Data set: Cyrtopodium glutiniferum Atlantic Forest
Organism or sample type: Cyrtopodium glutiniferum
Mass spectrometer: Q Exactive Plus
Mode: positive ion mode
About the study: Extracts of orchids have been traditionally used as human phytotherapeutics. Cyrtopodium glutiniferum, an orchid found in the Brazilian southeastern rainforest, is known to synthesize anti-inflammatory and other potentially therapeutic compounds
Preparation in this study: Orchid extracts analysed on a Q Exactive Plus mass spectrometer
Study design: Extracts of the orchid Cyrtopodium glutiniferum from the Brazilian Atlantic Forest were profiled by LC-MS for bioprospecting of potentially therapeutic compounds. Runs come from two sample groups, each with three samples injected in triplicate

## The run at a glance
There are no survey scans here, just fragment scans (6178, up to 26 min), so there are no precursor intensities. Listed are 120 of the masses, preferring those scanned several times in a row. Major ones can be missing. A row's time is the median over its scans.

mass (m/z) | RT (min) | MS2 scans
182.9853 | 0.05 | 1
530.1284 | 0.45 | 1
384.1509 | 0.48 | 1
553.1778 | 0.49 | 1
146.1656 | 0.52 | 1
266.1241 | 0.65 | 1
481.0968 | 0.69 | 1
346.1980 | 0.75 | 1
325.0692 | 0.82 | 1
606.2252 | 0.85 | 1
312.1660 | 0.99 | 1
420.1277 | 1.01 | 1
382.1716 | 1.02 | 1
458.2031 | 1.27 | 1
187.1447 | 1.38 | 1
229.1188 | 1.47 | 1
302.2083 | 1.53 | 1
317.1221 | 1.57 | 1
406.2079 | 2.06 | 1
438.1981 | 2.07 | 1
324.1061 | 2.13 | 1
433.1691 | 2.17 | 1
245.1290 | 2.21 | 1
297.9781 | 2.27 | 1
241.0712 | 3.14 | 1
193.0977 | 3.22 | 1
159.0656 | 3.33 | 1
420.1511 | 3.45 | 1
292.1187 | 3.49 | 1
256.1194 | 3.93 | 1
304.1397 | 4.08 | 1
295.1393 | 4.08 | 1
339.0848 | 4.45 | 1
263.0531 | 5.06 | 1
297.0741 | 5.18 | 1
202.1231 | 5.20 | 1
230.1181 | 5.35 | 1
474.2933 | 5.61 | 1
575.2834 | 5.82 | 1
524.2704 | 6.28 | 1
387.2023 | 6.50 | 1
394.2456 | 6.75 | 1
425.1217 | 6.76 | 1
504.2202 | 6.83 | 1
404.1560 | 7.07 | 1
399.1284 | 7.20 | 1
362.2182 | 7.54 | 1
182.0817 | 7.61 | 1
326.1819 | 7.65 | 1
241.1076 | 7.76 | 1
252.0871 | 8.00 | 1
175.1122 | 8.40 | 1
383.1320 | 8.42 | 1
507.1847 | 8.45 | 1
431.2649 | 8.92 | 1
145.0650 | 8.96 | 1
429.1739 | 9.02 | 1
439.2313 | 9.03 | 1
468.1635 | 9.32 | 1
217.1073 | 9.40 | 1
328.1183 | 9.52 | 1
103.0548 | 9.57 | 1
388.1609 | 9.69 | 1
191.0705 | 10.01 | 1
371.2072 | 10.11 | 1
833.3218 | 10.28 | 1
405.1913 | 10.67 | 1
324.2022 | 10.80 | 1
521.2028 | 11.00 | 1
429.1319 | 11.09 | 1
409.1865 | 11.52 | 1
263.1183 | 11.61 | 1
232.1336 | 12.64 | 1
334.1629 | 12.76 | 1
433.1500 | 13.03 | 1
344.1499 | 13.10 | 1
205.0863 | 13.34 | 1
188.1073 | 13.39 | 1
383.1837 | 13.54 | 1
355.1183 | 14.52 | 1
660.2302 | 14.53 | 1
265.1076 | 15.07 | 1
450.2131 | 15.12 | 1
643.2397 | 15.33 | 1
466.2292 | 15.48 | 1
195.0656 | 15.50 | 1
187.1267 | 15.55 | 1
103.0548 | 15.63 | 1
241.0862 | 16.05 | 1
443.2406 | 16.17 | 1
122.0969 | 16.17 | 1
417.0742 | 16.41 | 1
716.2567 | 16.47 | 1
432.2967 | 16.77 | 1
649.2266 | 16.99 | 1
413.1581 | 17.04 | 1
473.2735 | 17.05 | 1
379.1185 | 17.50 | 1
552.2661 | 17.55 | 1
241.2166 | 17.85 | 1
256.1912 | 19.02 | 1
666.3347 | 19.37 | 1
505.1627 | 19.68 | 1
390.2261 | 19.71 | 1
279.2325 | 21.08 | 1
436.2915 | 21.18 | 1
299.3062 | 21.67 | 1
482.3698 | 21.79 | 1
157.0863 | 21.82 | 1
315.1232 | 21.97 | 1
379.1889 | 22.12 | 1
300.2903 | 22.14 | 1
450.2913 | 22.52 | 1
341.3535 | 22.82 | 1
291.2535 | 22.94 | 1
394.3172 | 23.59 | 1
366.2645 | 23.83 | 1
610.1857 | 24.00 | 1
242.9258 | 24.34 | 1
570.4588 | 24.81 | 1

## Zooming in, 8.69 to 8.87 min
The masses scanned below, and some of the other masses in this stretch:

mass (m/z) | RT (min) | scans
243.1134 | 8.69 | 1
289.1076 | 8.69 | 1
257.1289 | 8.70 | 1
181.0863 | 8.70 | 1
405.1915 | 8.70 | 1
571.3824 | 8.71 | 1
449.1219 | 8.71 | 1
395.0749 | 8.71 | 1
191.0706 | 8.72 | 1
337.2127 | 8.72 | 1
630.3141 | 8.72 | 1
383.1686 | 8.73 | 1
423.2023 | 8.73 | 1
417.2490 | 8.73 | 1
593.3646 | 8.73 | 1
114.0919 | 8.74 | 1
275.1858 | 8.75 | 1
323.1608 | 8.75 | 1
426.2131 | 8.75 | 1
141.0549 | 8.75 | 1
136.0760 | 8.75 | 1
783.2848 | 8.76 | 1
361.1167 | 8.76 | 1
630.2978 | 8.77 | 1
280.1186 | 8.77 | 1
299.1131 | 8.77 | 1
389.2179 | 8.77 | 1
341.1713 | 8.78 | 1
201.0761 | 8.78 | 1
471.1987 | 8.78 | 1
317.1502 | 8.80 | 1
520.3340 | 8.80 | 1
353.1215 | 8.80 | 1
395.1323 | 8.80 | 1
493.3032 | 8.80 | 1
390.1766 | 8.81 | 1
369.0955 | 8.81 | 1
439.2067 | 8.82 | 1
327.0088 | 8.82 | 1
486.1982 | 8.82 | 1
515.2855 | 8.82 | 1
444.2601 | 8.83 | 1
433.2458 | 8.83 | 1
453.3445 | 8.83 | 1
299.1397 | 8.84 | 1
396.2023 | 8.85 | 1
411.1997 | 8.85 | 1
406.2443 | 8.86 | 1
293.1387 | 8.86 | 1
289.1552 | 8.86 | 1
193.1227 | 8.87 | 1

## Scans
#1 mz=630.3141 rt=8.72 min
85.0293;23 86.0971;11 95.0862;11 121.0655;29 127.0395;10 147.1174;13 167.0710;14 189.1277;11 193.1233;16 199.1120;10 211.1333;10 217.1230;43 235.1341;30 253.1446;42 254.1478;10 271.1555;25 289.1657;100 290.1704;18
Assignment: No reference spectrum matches. No formula scored well. By mass alone: 147.1174 C11H15+, 127.0395 C6H7O3+, 121.0655 C8H9O+, 95.0862 C7H11+, 86.0971 C5H12N+, 85.0293 C4H5O2+.

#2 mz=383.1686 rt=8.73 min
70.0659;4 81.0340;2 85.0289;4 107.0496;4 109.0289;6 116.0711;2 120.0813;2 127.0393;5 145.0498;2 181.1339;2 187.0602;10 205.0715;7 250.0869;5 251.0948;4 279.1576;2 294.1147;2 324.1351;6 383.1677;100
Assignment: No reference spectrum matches. No formula scored well. By mass alone: 127.0393 C6H7O3+, 120.0813 C8H10N+, 116.0711 C5H10NO2+, 109.0289 C6H5O2+, 107.0496 C7H7O+, 85.0289 C4H5O2+, 81.0340 C5H5O+, 70.0659 C4H8N+.

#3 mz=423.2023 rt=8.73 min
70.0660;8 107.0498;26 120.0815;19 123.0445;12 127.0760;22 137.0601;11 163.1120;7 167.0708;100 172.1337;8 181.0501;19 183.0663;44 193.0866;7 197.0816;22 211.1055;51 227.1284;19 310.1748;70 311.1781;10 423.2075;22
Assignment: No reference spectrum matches. No formula scored well. By mass alone: 172.1337 C9H18NO2+, 127.0760 C7H11O2+, 123.0445 C7H7O2+, 120.0815 C8H10N+, 107.0498 C7H7O+, 70.0660 C4H8N+.

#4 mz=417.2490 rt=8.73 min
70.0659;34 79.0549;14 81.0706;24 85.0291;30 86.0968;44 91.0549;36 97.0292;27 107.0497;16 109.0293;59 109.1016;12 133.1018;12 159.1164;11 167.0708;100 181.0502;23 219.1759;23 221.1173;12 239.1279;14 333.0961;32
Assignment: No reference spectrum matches. No formula scored well. By mass alone: 133.1018 C10H13+, 109.1016 C8H13+, 109.0293 C6H5O2+, 107.0497 C7H7O+, 97.0292 C5H5O2+, 91.0549 C7H7+, 86.0968 C5H12N+, 85.0291 C4H5O2+, 81.0706 C6H9+, 79.0549 C6H7+, 70.0659 C4H8N+.

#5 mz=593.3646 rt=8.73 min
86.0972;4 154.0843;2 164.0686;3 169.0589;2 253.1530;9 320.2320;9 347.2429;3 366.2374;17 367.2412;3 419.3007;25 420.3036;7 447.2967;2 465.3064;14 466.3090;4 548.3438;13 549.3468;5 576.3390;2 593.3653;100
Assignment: C27H50N6NaO7+; most likely C27H50N6O7 as [M+Na]+. No structure assigned. Class: Carboxylic acids and derivatives.
Annotated peaks: 593.3653 C27H50N6NaO7+ (precursor) | 576.3390 C27H47N5NaO7+ | 548.3438 C26H47N5NaO6+ | 447.2967 C22H40N4NaO4+ | 169.0589 C5H10N2NaO3+ | 164.0686 C7H11NNaO2+ | 154.0843 C6H13NNaO2+ | 86.0972 C5H12N+

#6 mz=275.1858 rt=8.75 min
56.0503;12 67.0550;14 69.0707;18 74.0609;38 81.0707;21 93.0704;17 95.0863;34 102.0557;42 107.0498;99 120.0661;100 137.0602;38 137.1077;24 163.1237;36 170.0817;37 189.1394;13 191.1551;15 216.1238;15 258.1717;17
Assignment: Ion formula probably C14H27O5+. Some main peaks are unassigned, so the spectrum may be mixed.

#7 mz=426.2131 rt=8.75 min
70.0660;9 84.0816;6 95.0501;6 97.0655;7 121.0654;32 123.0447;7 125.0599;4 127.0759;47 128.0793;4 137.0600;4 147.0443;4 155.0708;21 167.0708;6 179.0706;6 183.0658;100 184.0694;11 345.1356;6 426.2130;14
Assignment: C21H32NO8+; most likely C21H28O8 as [M+NH4]+. No structure assigned.
Structure candidates for C21H28O8 [M+NH4]+, most likely first: CCOC(c1ccc(O)c(OC)c1)C(CO)Oc1c(OC)cc(CO)cc1OC (in silico) 17% | something else 83%
Annotated peaks: 426.2130 C21H32NO8+ (precursor) | 345.1356 C19H21O6+ | 183.0658 C9H11O4+ | 179.0706 C10H11O3+ | 167.0708 C9H11O3+ | 155.0708 C8H11O3+ | 147.0443 C9H7O2+ | 127.0759 C7H11O2+ | 125.0599 C7H9O2+ | 123.0447 C7H7O2+ | 121.0654 C8H9O+ | 97.0655 C6H9O+ | 95.0501 C6H7O+

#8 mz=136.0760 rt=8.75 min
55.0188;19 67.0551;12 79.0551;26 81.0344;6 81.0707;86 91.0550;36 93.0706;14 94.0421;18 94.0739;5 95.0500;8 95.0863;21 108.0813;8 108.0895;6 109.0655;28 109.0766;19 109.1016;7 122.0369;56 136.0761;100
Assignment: The ion is C8H10NO+.
Annotated peaks: 136.0761 C8H10NO+ (precursor) | 109.0655 C7H9O+ | 108.0813 C7H10N+ | 95.0500 C6H7O+ | 94.0421 C6H6O+• | 93.0706 C7H9+ | 91.0550 C7H7+ | 81.0707 C6H9+ | 81.0344 C5H5O+ | 79.0551 C6H7+ | 67.0551 C5H7+ | 55.0188 C3H3O+

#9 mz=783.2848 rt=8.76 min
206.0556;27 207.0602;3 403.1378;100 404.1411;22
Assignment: The ion is C38H48NaO16+.
Annotated peaks: 403.1378 C19H24NaO8+ | 206.0556 C9H11NaO4+•

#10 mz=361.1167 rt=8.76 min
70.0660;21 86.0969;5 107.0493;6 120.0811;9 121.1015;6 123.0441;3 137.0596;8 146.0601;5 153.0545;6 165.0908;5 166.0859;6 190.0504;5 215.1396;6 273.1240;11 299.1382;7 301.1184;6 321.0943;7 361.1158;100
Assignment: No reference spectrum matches. No formula scored well. By mass alone: 121.1015 C9H13+, 120.0811 C8H10N+, 107.0493 C7H7O+, 86.0969 C5H12N+, 70.0660 C4H8N+.

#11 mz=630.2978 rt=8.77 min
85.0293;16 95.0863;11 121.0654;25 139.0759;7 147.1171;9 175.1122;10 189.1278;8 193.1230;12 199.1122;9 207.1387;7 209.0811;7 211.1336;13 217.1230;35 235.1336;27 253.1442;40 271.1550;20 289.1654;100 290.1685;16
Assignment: C26H48NO16+; most likely C26H44O16 as [M+NH4]+. No structure assigned.
Structure candidates for C26H44O16 [M+NH4]+, most likely first: CC(CC=CCC(C)C(CC(=O)O)OC1OC(CO)C(O)C(O)C1O)C(CC(=O)O)OC1OC(CO)C(O)C(O)C1O 17% | something else 83%
Annotated peaks: 289.1654 C14H25O6+ | 271.1550 C14H23O5+ | 253.1442 C14H21O4+ | 235.1336 C14H19O3+ | 217.1230 C14H17O2+ | 211.1336 C12H19O3+ | 209.0811 C11H13O4+ | 207.1387 C13H19O2+ | 199.1122 C14H15O+ | 193.1230 C12H17O2+ | 189.1278 C13H17O+ | 175.1122 C12H15O+ | 147.1171 C11H15+ | 139.0759 C8H11O2+ | 121.0654 C8H9O+ | 95.0863 C7H11+ | 85.0293 C4H5O2+

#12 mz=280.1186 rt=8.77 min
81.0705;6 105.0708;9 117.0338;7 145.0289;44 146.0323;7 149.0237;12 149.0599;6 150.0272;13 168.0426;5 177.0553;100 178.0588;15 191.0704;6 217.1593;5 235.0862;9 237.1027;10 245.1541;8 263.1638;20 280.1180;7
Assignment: Ion formula probably C14H18NO5+.
Annotated peaks: 280.1180 C14H18NO5+ (precursor) | 191.0704 C11H11O3+ | 177.0553 C10H9O3+ | 149.0599 C9H9O2+ | 149.0237 C8H5O3+ | 145.0289 C9H5O2+ | 117.0338 C8H5O+ | 105.0708 C8H9+ | 81.0705 C6H9+

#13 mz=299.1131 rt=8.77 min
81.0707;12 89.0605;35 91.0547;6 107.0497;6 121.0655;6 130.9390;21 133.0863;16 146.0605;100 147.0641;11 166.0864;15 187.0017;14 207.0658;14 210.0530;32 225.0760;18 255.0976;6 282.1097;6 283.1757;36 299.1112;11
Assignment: The ion is C14H19O7+. This scan alone may not settle the call. Some main peaks are unassigned, so the spectrum may be mixed.

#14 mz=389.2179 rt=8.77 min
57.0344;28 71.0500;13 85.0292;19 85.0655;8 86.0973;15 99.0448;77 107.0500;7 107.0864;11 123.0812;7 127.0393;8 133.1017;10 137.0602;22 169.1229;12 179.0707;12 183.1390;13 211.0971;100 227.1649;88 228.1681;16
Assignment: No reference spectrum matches. No formula scored well. Losses from the precursor: C6H10O5 to 227.1649. By mass alone: 169.1229 C10H17O2+, 133.1017 C10H13+, 127.0393 C6H7O3+, 123.0812 C8H11O+, 107.0864 C8H11+, 107.0500 C7H7O+, 99.0448 C5H7O2+, 86.0973 C5H12N+, 85.0655 C5H9O+, 85.0292 C4H5O2+, 71.0500 C4H7O+.

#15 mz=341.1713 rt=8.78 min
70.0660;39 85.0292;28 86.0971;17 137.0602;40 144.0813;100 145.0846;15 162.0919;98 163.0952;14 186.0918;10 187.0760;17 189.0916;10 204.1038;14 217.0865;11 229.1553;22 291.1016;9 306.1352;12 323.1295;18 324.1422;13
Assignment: C16H25N2O6+; most likely C16H21NO6 as [M+NH4]+. No structure assigned.
Structure candidates for C16H21NO6 [M+NH4]+, most likely first: OCC1OC(OCCc2c[nH]c3ccccc23)C(O)C(O)C1O 10% | OCCc1cn(C2OC(CO)C(O)C(O)C2O)c2ccccc12 (in silico) 3% | something else 87%
Annotated peaks: 306.1352 C16H20NO5+ | 229.1553 C11H21N2O3+ | 217.0865 C13H13O3+ | 204.1038 C12H14NO2+ | 189.0916 C12H13O2+ | 187.0760 C12H11O2+ | 186.0918 C12H12NO+ | 162.0919 C10H12NO+ | 144.0813 C10H10N+ | 137.0602 C8H9O2+ | 86.0971 C5H12N+ | 85.0292 C4H5O2+ | 70.0660 C4H8N+

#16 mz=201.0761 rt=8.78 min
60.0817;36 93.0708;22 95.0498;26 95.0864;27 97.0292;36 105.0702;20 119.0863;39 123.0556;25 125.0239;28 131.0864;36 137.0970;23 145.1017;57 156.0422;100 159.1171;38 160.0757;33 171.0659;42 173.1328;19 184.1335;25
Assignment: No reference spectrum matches. No formula scored well. Losses from the precursor: CH2O to 171.0659. By mass alone: 171.0659 C8H11O4+, 131.0864 C10H11+, 125.0239 C6H5O3+, 123.0556 C6H7N2O+, 97.0292 C5H5O2+, 95.0864 C7H11+, 95.0498 C6H7O+, 93.0708 C7H9+.

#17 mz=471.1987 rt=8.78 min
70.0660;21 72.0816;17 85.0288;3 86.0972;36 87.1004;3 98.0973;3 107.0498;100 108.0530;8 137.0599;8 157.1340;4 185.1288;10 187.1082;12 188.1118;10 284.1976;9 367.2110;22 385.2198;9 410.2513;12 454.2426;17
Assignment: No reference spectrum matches. No formula scored well. By mass alone: 107.0498 C7H7O+, 86.0972 C5H12N+, 72.0816 C4H10N+.

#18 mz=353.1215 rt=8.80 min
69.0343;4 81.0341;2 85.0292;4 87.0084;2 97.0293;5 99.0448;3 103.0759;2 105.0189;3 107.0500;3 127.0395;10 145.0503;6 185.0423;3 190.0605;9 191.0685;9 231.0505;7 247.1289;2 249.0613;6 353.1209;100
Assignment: C15H22NaO8+; most likely C15H22O8 as [M+Na]+. No structure assigned.
Annotated peaks: 353.1209 C15H22NaO8+ (precursor) | 249.0613 C9H13O8+ | 231.0505 C9H11O7+ | 191.0685 C9H12NaO3+ | 190.0605 C9H11NaO3+• | 185.0423 C6H10NaO5+ | 145.0503 C6H9O4+ | 127.0395 C6H7O3+ | 107.0500 C7H7O+ | 105.0189 C3H5O4+ | 103.0759 C5H11O2+ | 99.0448 C5H7O2+ | 97.0293 C5H5O2+ | 87.0084 C3H3O3+ | 85.0292 C4H5O2+ | 81.0341 C5H5O+ | 69.0343 C4H5O+

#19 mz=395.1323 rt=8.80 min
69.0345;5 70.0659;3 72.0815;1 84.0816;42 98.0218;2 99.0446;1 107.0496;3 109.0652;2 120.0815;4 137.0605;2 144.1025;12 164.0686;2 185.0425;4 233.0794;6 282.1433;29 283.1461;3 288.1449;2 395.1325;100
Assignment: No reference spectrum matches. No formula scored well. Losses from the precursor: C6H10O5 to 233.0794. By mass alone: 144.1025 C7H14NO2+, 137.0605 C8H9O2+, 120.0815 C8H10N+, 109.0652 C7H9O+, 107.0496 C7H7O+, 84.0816 C5H10N+, 70.0659 C4H8N+.

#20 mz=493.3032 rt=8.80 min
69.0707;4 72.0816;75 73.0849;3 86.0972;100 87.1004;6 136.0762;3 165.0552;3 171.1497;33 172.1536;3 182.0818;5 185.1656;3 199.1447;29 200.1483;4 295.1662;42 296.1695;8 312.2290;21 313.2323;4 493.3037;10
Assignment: C25H41N4O6+; most likely C25H40N4O6 as [M+H]+. No structure assigned. Class: Polypeptides.
Structure candidates for C25H40N4O6 [M+H]+, most likely first: CCC(C)C(NC(=O)C(NC(=O)C(N)C(C)C)C(C)C)C(=O)NC(Cc1ccc(O)cc1)C(=O)O (in silico) 13% | CC(C)CC(NC(=O)C(NC(=O)C(N)C(C)C)C(C)C)C(=O)NC(Cc1ccc(O)cc1)C(=O)O (in silico) 4% | something else 83%
Annotated peaks: 493.3037 C25H41N4O6+ (precursor) | 312.2290 C16H30N3O3+ | 295.1662 C15H23N2O4+ | 199.1447 C10H19N2O2+ | 182.0818 C9H12NO3+ | 171.1497 C9H19N2O+ | 86.0972 C5H12N+ | 72.0816 C4H10N+ | 69.0707 C5H9+

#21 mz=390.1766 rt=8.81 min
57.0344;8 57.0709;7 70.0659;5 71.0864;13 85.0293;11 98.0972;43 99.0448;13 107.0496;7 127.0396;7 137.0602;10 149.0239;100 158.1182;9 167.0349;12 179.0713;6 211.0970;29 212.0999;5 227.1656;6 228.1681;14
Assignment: The ion is C17H28NO9+.
Annotated peaks: 227.1656 C13H23O3+ | 211.0970 C11H15O4+ | 179.0713 C10H11O3+ | 167.0349 C8H7O4+ | 158.1182 C8H16NO2+ | 149.0239 C8H5O3+ | 137.0602 C8H9O2+ | 127.0396 C6H7O3+ | 107.0496 C7H7O+ | 99.0448 C5H7O2+ | 85.0293 C4H5O2+ | 71.0864 C5H11+ | 57.0709 C4H9+ | 57.0344 C3H5O+

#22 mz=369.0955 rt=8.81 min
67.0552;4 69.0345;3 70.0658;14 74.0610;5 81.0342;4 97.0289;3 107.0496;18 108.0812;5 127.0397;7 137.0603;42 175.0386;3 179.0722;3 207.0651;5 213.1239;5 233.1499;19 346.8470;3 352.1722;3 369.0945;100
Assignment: Comes out with scan 18, and together they fit one molecule, C15H22O8, as [M+Na]+ there and [M+K]+ here. Without that clue: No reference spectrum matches. No formula scored well. By mass alone: 127.0397 C6H7O3+, 108.0812 C7H10N+, 107.0496 C7H7O+, 97.0289 C5H5O2+, 81.0342 C5H5O+, 70.0658 C4H8N+.

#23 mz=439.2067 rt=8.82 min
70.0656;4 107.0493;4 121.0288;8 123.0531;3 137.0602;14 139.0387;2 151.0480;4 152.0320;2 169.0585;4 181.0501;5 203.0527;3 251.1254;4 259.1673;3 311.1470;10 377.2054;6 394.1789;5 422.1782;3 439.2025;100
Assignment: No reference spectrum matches. No formula scored well. By mass alone: 121.0288 C7H5O2+, 107.0493 C7H7O+, 70.0656 C4H8N+.

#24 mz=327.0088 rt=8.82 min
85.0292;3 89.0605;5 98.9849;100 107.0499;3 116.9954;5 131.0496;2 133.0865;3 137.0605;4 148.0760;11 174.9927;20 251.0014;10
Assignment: Ion formula probably C9H19Cl3O4P+.

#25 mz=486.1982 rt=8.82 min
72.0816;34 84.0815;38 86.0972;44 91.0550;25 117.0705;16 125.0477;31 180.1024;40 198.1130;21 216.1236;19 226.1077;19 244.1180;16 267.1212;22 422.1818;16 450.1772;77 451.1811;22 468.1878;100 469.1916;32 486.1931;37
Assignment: C22H32NO11+; most likely C22H31NO11 as [M+H]+. No structure assigned.
Annotated peaks: 468.1878 C22H30NO10+ | 450.1772 C22H28NO9+ | 422.1818 C18H30O11+• | 226.1077 C11H16NO4+ | 216.1236 C10H18NO4+ | 198.1130 C10H16NO3+ | 180.1024 C10H14NO2+ | 125.0477 C6H7NO2+• | 117.0705 C9H9+ | 91.0550 C7H7+ | 86.0972 C5H12N+ | 84.0815 C5H10N+ | 72.0816 C4H10N+

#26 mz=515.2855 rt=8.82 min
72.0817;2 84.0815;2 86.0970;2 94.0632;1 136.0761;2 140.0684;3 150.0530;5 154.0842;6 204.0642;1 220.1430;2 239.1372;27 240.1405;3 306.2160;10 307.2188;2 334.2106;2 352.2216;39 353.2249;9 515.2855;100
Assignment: Elutes with scan 20, and together they fit one molecule, C25H40N4O6, as [M+H]+ there and [M+Na]+ here. The ion is then C25H40N4NaO6+.
Annotated peaks: 515.2855 C25H40N4NaO6+ (precursor) | 352.2216 C16H31N3NaO4+ | 306.2160 C15H29N3NaO2+ | 220.1430 C10H19N3NaO+ | 154.0842 C6H13NNaO2+ | 150.0530 C6H9NNaO2+ | 140.0684 C5H11NNaO2+ | 136.0761 C8H10NO+ | 86.0970 C5H12N+ | 84.0815 C5H10N+ | 72.0817 C4H10N+

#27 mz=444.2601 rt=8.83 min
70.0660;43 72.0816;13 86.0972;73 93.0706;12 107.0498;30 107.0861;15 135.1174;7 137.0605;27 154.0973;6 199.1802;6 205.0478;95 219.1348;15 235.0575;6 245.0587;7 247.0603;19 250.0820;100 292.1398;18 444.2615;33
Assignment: Ion formula probably C22H38NO8+. The call may need more than this one scan.
Annotated peaks: 444.2615 C22H38NO8+ (precursor) | 292.1398 C12H22NO7+ | 137.0605 C8H9O2+ | 135.1174 C10H15+ | 107.0861 C8H11+ | 107.0498 C7H7O+ | 93.0706 C7H9+

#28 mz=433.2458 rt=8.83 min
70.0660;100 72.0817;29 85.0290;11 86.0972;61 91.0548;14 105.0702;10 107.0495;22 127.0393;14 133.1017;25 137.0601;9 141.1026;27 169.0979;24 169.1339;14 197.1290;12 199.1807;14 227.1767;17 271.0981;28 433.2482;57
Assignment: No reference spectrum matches. Candidate ion formulas, none certain: C22H33N4O5+, score 0.15. By mass alone: 169.0979 C8H13N2O2+, 141.1026 C7H13N2O+, 133.1017 C10H13+, 127.0393 C6H7O3+, 107.0495 C7H7O+, 105.0702 C8H9+, 91.0548 C7H7+, 86.0972 C5H12N+, 85.0290 C4H5O2+, 70.0660 C4H8N+.

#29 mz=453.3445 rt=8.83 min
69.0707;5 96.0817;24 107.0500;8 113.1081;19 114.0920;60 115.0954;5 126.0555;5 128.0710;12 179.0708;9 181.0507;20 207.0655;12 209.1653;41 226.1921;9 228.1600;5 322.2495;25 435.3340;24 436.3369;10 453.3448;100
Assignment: The ion is C24H45N4O4+. Class: Lactams.
Annotated peaks: 453.3448 C24H45N4O4+ (precursor) | 435.3340 C24H43N4O3+ | 228.1600 C12H22NO3+ | 226.1921 C12H24N3O+ | 209.1653 C12H21N2O+ | 207.0655 C11H11O4+ | 181.0507 C9H9O4+ | 179.0708 C10H11O3+ | 128.0710 C6H10NO2+ | 126.0555 C6H8NO2+ | 114.0920 C6H12NO+ | 113.1081 C6H13N2+ | 107.0500 C7H7O+ | 96.0817 C6H10N+ | 69.0707 C5H9+

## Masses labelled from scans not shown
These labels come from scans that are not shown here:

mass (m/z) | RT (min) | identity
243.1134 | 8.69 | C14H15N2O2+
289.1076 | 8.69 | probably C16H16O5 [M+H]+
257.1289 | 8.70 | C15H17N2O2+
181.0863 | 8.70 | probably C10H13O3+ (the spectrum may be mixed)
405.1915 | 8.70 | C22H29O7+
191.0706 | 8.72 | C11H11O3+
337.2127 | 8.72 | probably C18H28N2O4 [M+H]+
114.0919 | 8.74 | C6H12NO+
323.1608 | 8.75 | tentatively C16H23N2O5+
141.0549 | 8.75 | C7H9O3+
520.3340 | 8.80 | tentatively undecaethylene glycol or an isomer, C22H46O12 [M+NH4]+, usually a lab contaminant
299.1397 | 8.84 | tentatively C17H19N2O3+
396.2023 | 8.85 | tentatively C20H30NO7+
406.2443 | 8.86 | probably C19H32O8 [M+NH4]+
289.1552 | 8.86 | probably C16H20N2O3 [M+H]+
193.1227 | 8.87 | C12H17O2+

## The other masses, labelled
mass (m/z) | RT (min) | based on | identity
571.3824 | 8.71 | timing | probably [M+H]+ of the molecule that gives 593.3646 (C27H50N6O7)
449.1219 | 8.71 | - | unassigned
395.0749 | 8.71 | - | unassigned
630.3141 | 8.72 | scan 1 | unassigned
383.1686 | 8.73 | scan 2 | unassigned
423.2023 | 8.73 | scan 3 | unassigned
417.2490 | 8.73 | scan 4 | unassigned
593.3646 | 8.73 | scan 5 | probably C27H50N6O7 [M+Na]+
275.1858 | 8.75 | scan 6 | tentatively C14H27O5+ (the spectrum may be mixed)
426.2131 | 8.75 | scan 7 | probably C21H28O8 [M+NH4]+
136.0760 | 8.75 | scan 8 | C8H10NO+
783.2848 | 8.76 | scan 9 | C38H48NaO16+
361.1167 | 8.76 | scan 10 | unassigned
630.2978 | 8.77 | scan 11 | probably C26H44O16 [M+NH4]+
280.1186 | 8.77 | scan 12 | tentatively C14H18NO5+
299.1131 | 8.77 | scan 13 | probably C14H19O7+ (the spectrum may be mixed)
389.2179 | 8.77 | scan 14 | unassigned
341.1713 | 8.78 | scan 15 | probably C16H21NO6 [M+NH4]+
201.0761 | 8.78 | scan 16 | unassigned
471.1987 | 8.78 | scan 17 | unassigned
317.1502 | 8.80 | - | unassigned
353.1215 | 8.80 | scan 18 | probably C15H22O8 [M+Na]+
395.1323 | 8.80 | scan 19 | unassigned
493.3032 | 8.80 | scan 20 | probably C25H40N4O6 [M+H]+
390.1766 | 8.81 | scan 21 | C17H28NO9+
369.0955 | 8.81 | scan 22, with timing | probably [M+K]+ of the molecule that gives 353.1215 (C15H22O8)
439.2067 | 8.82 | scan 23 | unassigned
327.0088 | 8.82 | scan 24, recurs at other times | tentatively C9H19Cl3O4P+ (perhaps background, or a peak's tail)
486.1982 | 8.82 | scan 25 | probably C22H31NO11 [M+H]+
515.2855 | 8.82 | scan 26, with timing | probably [M+Na]+ of the molecule that gives 493.3032 (C25H40N4O6)
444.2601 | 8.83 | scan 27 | tentatively C22H38NO8+
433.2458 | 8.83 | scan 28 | unassigned
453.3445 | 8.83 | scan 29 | C24H45N4O4+
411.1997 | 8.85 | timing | probably [M+Na]+ of the molecule that gives 406.2443 (C19H32O8)
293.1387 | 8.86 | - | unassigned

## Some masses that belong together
- At 8.73 min, 2 masses probably come from one molecule, C27H50N6O7: 593.3646 [M+Na]+ and 571.3824 [M+H]+.
- At 8.80 min, 2 masses probably come from one molecule, C15H22O8: 353.1215 [M+Na]+ and 369.0955 [M+K]+.
- At 8.80 min, 2 masses probably come from one molecule, C25H40N4O6: 493.3032 [M+H]+ and 515.2855 [M+Na]+.
- At 8.86 min, 2 masses probably come from one molecule, C19H32O8: 406.2443 [M+NH4]+ and 411.1997 [M+Na]+.